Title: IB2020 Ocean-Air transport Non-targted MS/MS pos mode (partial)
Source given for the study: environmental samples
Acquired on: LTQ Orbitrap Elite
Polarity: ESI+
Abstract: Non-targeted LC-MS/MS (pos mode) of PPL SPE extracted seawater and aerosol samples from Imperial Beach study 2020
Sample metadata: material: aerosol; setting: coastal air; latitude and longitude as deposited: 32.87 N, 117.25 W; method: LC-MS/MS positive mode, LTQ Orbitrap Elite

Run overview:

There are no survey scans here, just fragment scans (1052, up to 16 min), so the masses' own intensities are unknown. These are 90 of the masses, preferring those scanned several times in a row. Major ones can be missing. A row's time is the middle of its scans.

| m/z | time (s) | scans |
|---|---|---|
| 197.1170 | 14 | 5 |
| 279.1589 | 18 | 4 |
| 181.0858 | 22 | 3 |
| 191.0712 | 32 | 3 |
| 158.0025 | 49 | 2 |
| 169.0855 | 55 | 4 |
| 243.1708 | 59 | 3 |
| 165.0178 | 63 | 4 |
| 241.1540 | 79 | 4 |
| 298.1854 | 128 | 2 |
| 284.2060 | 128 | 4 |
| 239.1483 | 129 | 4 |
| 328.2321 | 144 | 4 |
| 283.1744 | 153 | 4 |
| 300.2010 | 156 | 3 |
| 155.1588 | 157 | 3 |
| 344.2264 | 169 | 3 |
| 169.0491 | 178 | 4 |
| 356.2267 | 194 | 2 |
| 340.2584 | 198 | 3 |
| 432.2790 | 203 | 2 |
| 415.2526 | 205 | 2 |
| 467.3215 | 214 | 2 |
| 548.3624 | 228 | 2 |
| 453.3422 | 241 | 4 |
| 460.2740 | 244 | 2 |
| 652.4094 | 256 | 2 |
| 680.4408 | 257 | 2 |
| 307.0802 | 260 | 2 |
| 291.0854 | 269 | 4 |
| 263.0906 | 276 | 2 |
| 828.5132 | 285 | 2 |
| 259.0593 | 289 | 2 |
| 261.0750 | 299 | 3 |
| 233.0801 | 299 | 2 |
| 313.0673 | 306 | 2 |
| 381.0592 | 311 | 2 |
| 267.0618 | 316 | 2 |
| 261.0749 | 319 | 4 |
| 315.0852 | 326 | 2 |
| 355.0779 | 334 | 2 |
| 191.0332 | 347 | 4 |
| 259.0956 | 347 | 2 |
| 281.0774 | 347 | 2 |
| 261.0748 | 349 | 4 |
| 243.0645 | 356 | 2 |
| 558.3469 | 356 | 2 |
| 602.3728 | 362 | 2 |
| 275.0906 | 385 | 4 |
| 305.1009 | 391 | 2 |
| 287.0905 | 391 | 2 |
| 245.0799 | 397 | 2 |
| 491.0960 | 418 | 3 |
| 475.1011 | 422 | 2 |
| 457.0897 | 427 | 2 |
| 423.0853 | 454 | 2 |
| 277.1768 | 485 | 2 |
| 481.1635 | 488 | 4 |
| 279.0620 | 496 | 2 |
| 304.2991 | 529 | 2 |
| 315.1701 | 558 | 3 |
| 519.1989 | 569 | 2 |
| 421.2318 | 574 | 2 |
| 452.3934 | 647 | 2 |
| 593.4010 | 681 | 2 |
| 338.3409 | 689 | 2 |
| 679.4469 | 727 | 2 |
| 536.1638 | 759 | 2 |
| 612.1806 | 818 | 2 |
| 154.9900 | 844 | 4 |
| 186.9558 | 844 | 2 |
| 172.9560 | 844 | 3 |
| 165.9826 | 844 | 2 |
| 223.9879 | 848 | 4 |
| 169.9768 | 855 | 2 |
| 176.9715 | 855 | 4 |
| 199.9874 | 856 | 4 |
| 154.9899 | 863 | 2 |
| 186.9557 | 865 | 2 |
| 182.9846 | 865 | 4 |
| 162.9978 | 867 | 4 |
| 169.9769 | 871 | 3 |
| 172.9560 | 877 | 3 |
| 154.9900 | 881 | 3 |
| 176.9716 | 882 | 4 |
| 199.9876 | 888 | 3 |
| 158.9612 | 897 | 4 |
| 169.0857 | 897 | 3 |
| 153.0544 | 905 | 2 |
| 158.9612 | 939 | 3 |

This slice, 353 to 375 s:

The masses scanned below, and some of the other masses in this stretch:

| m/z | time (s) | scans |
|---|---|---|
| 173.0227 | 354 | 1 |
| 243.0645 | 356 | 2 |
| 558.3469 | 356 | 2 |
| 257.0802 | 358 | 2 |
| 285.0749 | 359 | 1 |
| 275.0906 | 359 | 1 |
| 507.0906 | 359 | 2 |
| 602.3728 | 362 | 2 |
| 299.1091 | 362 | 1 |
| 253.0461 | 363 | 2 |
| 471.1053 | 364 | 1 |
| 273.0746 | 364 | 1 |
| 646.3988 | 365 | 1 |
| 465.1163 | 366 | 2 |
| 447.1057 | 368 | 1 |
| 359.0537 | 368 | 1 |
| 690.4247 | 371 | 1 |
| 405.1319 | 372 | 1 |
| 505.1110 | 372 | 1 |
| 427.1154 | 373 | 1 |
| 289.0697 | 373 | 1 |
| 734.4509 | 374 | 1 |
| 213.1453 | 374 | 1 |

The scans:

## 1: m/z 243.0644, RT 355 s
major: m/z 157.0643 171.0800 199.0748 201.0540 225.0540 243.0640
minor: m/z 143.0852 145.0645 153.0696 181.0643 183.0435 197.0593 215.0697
The ion is C14H11O4+.
Annotated peaks: 143.0852: C11H11+; 157.0643: C11H9O+; 171.0800: C12H11O+; 181.0643: C13H9O+; 183.0435: C12H7O2+; 197.0593: C13H9O2+; 199.0748: C13H11O2+; 201.0540: C12H9O3+; 215.0697: C13H11O3+; 225.0540: C14H9O3+; 243.0640: precursor

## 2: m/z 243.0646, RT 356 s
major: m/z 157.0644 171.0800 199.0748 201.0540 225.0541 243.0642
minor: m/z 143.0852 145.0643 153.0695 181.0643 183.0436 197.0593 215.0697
The ion is C14H11O4+.
Annotated peaks: 143.0852: C11H11+; 157.0644: C11H9O+; 171.0800: C12H11O+; 181.0643: C13H9O+; 183.0436: C12H7O2+; 197.0593: C13H9O2+; 199.0748: C13H11O2+; 201.0540: C12H9O3+; 225.0541: C14H9O3+; 243.0642: precursor

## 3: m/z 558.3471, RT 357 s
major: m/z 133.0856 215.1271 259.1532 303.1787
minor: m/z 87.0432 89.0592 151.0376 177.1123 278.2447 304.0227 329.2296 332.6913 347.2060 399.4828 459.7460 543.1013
C25H52NO12+; most likely C25H48O12 as [M+NH4]+. No structure assigned.
Candidates for C25H48O12 [M+NH4]+, with the chance of each: O=C(O)CCCCCCCC(=O)OCCOCCOCCOCCOCCOCCOCCOCCO (in silico), p=13%; O=C(CCCCCCCC(=O)OCCOCCOCCOCCO)OCCOCCOCCOCCO (in silico), p=9%; none of these, p=78%
Annotated peaks: 89.0592: C4H9O2+; 133.0856: C6H13O3+; 215.1271: C11H19O4+; 259.1532: C13H23O5+; 303.1787: C15H27O6+

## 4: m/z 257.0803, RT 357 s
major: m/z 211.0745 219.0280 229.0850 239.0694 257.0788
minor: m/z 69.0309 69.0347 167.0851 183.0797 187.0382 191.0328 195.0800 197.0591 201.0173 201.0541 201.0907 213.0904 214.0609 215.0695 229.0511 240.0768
Best ion formula, uncertain: C15H13O4+.

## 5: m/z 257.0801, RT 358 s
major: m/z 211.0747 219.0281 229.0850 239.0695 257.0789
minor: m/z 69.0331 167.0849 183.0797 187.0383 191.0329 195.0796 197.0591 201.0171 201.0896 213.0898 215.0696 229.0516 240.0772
The ion is C15H13O4+.
Annotated peaks: 69.0331: C4H5O+; 187.0383: C11H7O3+; 197.0591: C13H9O2+; 211.0747: C14H11O2+; 215.0696: C13H11O3+; 229.0850: C14H13O3+; 239.0695: C15H11O3+; 257.0789: precursor

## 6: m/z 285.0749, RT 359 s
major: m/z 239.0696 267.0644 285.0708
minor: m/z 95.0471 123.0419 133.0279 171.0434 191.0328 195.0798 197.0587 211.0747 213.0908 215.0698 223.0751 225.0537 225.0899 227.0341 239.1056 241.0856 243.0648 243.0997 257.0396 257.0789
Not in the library, but it fragments like Citreorosein (O=C1c2cc(O)cc(O)c2C(=O)c2c(O)cc(CO)cc21) offset by -1.9793 = +CH2 -O. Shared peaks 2, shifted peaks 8. Formula C16H12O5, [M+H]+. The formula is firmer than the structure.
Annotated peaks: 171.0434: C11H7O2+; 197.0587: C13H9O2+; 211.0747: C14H11O2+; 215.0698: C13H11O3+; 239.0696: C15H11O3+; 243.0648: C14H11O4+; 267.0644: C16H11O4+

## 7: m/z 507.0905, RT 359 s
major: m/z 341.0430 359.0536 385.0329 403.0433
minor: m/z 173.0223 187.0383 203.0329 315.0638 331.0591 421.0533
Level 4: C26H19O11+.
Annotated peaks: 187.0383: C11H7O3+; 315.0638: C20H11O4+; 331.0591: C20H11O5+; 359.0536: C21H11O6+; 421.0533: C22H13O9+

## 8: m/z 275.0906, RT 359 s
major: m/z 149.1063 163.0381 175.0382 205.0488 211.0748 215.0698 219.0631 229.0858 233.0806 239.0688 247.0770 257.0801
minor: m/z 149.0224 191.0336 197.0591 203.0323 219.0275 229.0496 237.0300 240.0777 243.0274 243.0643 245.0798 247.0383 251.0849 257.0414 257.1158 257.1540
C15H15O5+; most likely C15H14O5 as [M+H]+. No structure assigned.
Annotated peaks: 149.0224: C8H5O3+; 163.0381: C9H7O3+; 175.0382: C10H7O3+; 191.0336: C10H7O4+; 197.0591: C13H9O2+; 203.0323: C11H7O4+; 205.0488: C11H9O4+; 211.0748: C14H11O2+; 215.0698: C13H11O3+; 219.0275: C11H7O5+; 229.0496: C13H9O4+; 229.0858: C14H13O3+; 233.0806: C13H13O4+; 239.0688: C15H11O3+; 243.0643: C14H11O4+; 245.0798: C14H13O4+; 257.0801: C15H13O4+

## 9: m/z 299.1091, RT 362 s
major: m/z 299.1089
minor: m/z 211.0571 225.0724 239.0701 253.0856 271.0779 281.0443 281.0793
C12H20O7, seen as [M+Na]+; assigned to Triethyl citrate, CCOC(=O)CC(O)(CC(=O)OCC)C(=O)OCC. Class: Carboxylic acids and derivatives.
Candidates for C12H20O7 [M+Na]+, with the chance of each: Triethyl citrate, CCOC(=O)CC(O)(CC(=O)OCC)C(=O)OCC, p=91%; none of these, p=9%
Annotated peaks: 211.0571: C8H12NaO5+; 225.0724: C9H14NaO5+; 271.0779: C10H16NaO7+; 299.1089: precursor

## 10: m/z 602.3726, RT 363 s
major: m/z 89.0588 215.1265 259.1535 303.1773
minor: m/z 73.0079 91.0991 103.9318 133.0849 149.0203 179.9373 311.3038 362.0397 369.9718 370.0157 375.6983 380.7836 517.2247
C27H56NO13+; most likely C27H52O13 as [M+NH4]+. No structure assigned. This scan alone may not settle the call.
Candidates for C27H52O13 [M+NH4]+, with the chance of each: O=C(O)CCCCCCCC(=O)OCCOCCOCCOCCOCCOCCOCCOCCOCCO (in silico), p=11%; C#CCOCCOCCOCCOCCOCCOCCOCCOCCOCCOCCOCCOCCO, p=8%; none of these, p=81%
Annotated peaks: 89.0588: C4H9O2+; 133.0849: C6H13O3+; 215.1265: C11H19O4+; 259.1535: C13H23O5+

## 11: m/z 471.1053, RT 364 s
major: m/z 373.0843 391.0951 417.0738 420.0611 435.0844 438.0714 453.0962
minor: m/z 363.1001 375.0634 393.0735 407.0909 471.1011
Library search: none. Tentative formulas, best first: C22H20ClN4O6+, score 0.11. Precursor loses 2 H2O to 435.0844, 3 H2O to 417.0738.

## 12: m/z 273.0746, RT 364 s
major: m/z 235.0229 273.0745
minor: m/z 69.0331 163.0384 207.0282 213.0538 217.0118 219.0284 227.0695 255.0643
C15H13O5+; most likely C15H12O5 as [M+H]+. No structure assigned. Some main peaks are unassigned, so the spectrum may be mixed.

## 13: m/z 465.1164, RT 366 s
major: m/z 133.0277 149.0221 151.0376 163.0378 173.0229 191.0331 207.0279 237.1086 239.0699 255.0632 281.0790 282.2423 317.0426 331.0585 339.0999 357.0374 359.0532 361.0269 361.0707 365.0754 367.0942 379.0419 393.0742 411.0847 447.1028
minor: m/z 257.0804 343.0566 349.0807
C25H21O9+; most likely C25H20O9 as [M+H]+. No structure assigned.
Annotated peaks: 133.0277: C8H5O2+; 149.0221: C8H5O3+; 151.0376: C8H7O3+; 163.0378: C9H7O3+; 191.0331: C10H7O4+; 207.0279: C10H7O5+; 239.0699: C15H11O3+; 257.0804: C15H13O4+; 281.0790: C17H13O4+; 331.0585: C20H11O5+; 339.0999: C23H15O3+; 359.0532: C21H11O6+; 367.0942: C24H15O4+; 393.0742: C25H13O5+; 411.0847: C25H15O6+

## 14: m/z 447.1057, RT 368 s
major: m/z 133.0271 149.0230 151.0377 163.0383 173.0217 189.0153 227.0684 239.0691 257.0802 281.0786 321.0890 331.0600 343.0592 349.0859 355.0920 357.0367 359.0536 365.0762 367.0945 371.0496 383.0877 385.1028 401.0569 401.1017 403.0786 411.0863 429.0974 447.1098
Comes out with scan 13, and together they fit one molecule, C25H20O9, as [M+H]+ there and [M+H-H2O]+ here. Going by this scan only: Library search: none. Tentative formulas, best first: C17H23N2O10S+, score 0.68. Top candidate: [M+H]+ of C17H22N2O10S. Under C17H23N2O10S+: assigned ions: 403.0786 C15H19N2O9S+, 367.0945 C16H19N2O6S+, 359.0536 C13H15N2O8S+, 357.0367 C13H13N2O8S+, 349.0859 C12H17N2O10+, 343.0592 C13H15N2O7S+, 321.0890 C15H17N2O4S+, 281.0786 C9H17N2O6S+, 257.0802 C15H13O4+, 163.0383 C9H7O3+, 151.0377 C8H7O3+, 149.0230 C8H5O3+, 133.0271 C8H5O2+.

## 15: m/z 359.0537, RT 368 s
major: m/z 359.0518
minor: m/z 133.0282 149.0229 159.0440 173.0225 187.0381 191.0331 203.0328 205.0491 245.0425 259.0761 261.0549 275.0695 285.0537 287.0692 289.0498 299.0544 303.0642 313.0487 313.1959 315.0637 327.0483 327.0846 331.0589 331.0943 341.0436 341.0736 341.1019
C21H11O6+; most likely C21H10O6 as [M+H]+. No structure assigned.
Annotated peaks: 275.0695: C18H11O3+; 287.0692: C19H11O3+; 303.0642: C19H11O4+; 315.0637: C20H11O4+; 331.0589: C20H11O5+; 359.0518: precursor

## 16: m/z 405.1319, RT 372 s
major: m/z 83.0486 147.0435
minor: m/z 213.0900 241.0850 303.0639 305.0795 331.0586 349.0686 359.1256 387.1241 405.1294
C24H21O6+; most likely C24H20O6 as [M+H]+. No structure assigned.
Annotated peaks: 83.0486: C5H7O+; 147.0435: C9H7O2+; 213.0900: C14H13O2+; 241.0850: C15H13O3+; 303.0639: C19H11O4+; 305.0795: C19H13O4+; 331.0586: C20H11O5+; 349.0686: C20H13O6+; 405.1294: precursor

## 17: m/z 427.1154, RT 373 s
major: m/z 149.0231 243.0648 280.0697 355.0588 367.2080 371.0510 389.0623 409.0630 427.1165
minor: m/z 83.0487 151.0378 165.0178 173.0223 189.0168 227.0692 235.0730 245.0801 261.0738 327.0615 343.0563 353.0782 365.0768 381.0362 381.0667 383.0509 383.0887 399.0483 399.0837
Appears at about the same time as scan 16, and the two masses fit one molecule, C24H20O6, as [M+H]+ there and [M+Na]+ here. Going by this scan only: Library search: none. No formula scored well. Precursor loses C2H4 to 399.0837. Low-mass fragments fit 83.0487 C5H7O+.

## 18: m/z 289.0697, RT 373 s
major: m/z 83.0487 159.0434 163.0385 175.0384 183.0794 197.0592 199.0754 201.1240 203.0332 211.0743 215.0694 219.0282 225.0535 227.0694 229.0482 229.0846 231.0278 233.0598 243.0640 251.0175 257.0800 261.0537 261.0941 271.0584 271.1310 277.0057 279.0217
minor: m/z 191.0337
C15H13O6+; most likely C15H12O6 as [M+H]+. No structure assigned.
Candidates for C15H12O6 [M+H]+, with the chance of each: Eriodictyol, O=C1CC(c2ccc(O)c(O)c2)Oc2cc(O)cc(O)c21, p=12%; none of these, p=88%
Annotated peaks: 83.0487: C5H7O+; 159.0434: C10H7O2+; 163.0385: C9H7O3+; 175.0384: C10H7O3+; 183.0794: C13H11O+; 191.0337: C10H7O4+; 197.0592: C13H9O2+; 199.0754: C13H11O2+; 203.0332: C11H7O4+; 211.0743: C14H11O2+; 215.0694: C13H11O3+; 219.0282: C11H7O5+; 225.0535: C14H9O3+; 227.0694: C14H11O3+; 229.0482: C13H9O4+; 231.0278: C12H7O5+; 243.0640: C14H11O4+; 271.0584: C15H11O5+

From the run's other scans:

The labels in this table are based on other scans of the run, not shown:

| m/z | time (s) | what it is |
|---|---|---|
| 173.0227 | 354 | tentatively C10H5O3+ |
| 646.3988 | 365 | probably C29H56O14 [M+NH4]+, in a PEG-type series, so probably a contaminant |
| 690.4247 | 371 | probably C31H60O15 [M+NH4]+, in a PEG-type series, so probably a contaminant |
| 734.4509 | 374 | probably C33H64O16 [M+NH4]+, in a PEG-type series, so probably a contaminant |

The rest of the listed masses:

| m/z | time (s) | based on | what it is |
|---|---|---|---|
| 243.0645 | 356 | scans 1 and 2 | C14H11O4+ |
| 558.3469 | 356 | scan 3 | probably C25H48O12 [M+NH4]+, in a PEG-type series, so probably a contaminant |
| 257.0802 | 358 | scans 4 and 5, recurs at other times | tentatively C15H13O4+ (perhaps background, or a peak's tail) |
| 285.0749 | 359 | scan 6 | probably C16H12O5 [M+H]+ |
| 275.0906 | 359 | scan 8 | probably C15H14O5 [M+H]+ |
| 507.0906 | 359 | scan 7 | C26H19O11+ |
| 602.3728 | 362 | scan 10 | probably C27H52O13 [M+NH4]+, in a PEG-type series, so probably a contaminant |
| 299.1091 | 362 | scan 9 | Triethyl citrate, C12H20O7 [M+Na]+, usually a lab contaminant |
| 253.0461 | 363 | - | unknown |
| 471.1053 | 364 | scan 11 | unknown |
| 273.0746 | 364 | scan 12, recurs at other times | probably C15H12O5 [M+H]+ (the spectrum may be mixed) (perhaps background, or a peak's tail) |
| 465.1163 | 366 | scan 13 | probably C25H20O9 [M+H]+ |
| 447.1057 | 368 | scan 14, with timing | probably [M+H-H2O]+ of the molecule that gives 465.1163 (C25H20O9) |
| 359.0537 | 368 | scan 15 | probably C21H10O6 [M+H]+ |
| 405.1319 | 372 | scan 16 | probably C24H20O6 [M+H]+ |
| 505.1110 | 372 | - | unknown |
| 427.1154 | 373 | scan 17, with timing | probably [M+Na]+ of the molecule that gives 405.1319 (C24H20O6) |
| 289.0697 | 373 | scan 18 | probably C15H12O6 [M+H]+ |
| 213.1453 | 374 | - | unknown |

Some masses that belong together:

- At 366 s, 2 masses probably come from one molecule, C25H20O9: 465.1163 [M+H]+ and 447.1057 [M+H-H2O]+.
- At 372 s, 2 masses probably come from one molecule, C24H20O6: 405.1319 [M+H]+ and 427.1154 [M+Na]+.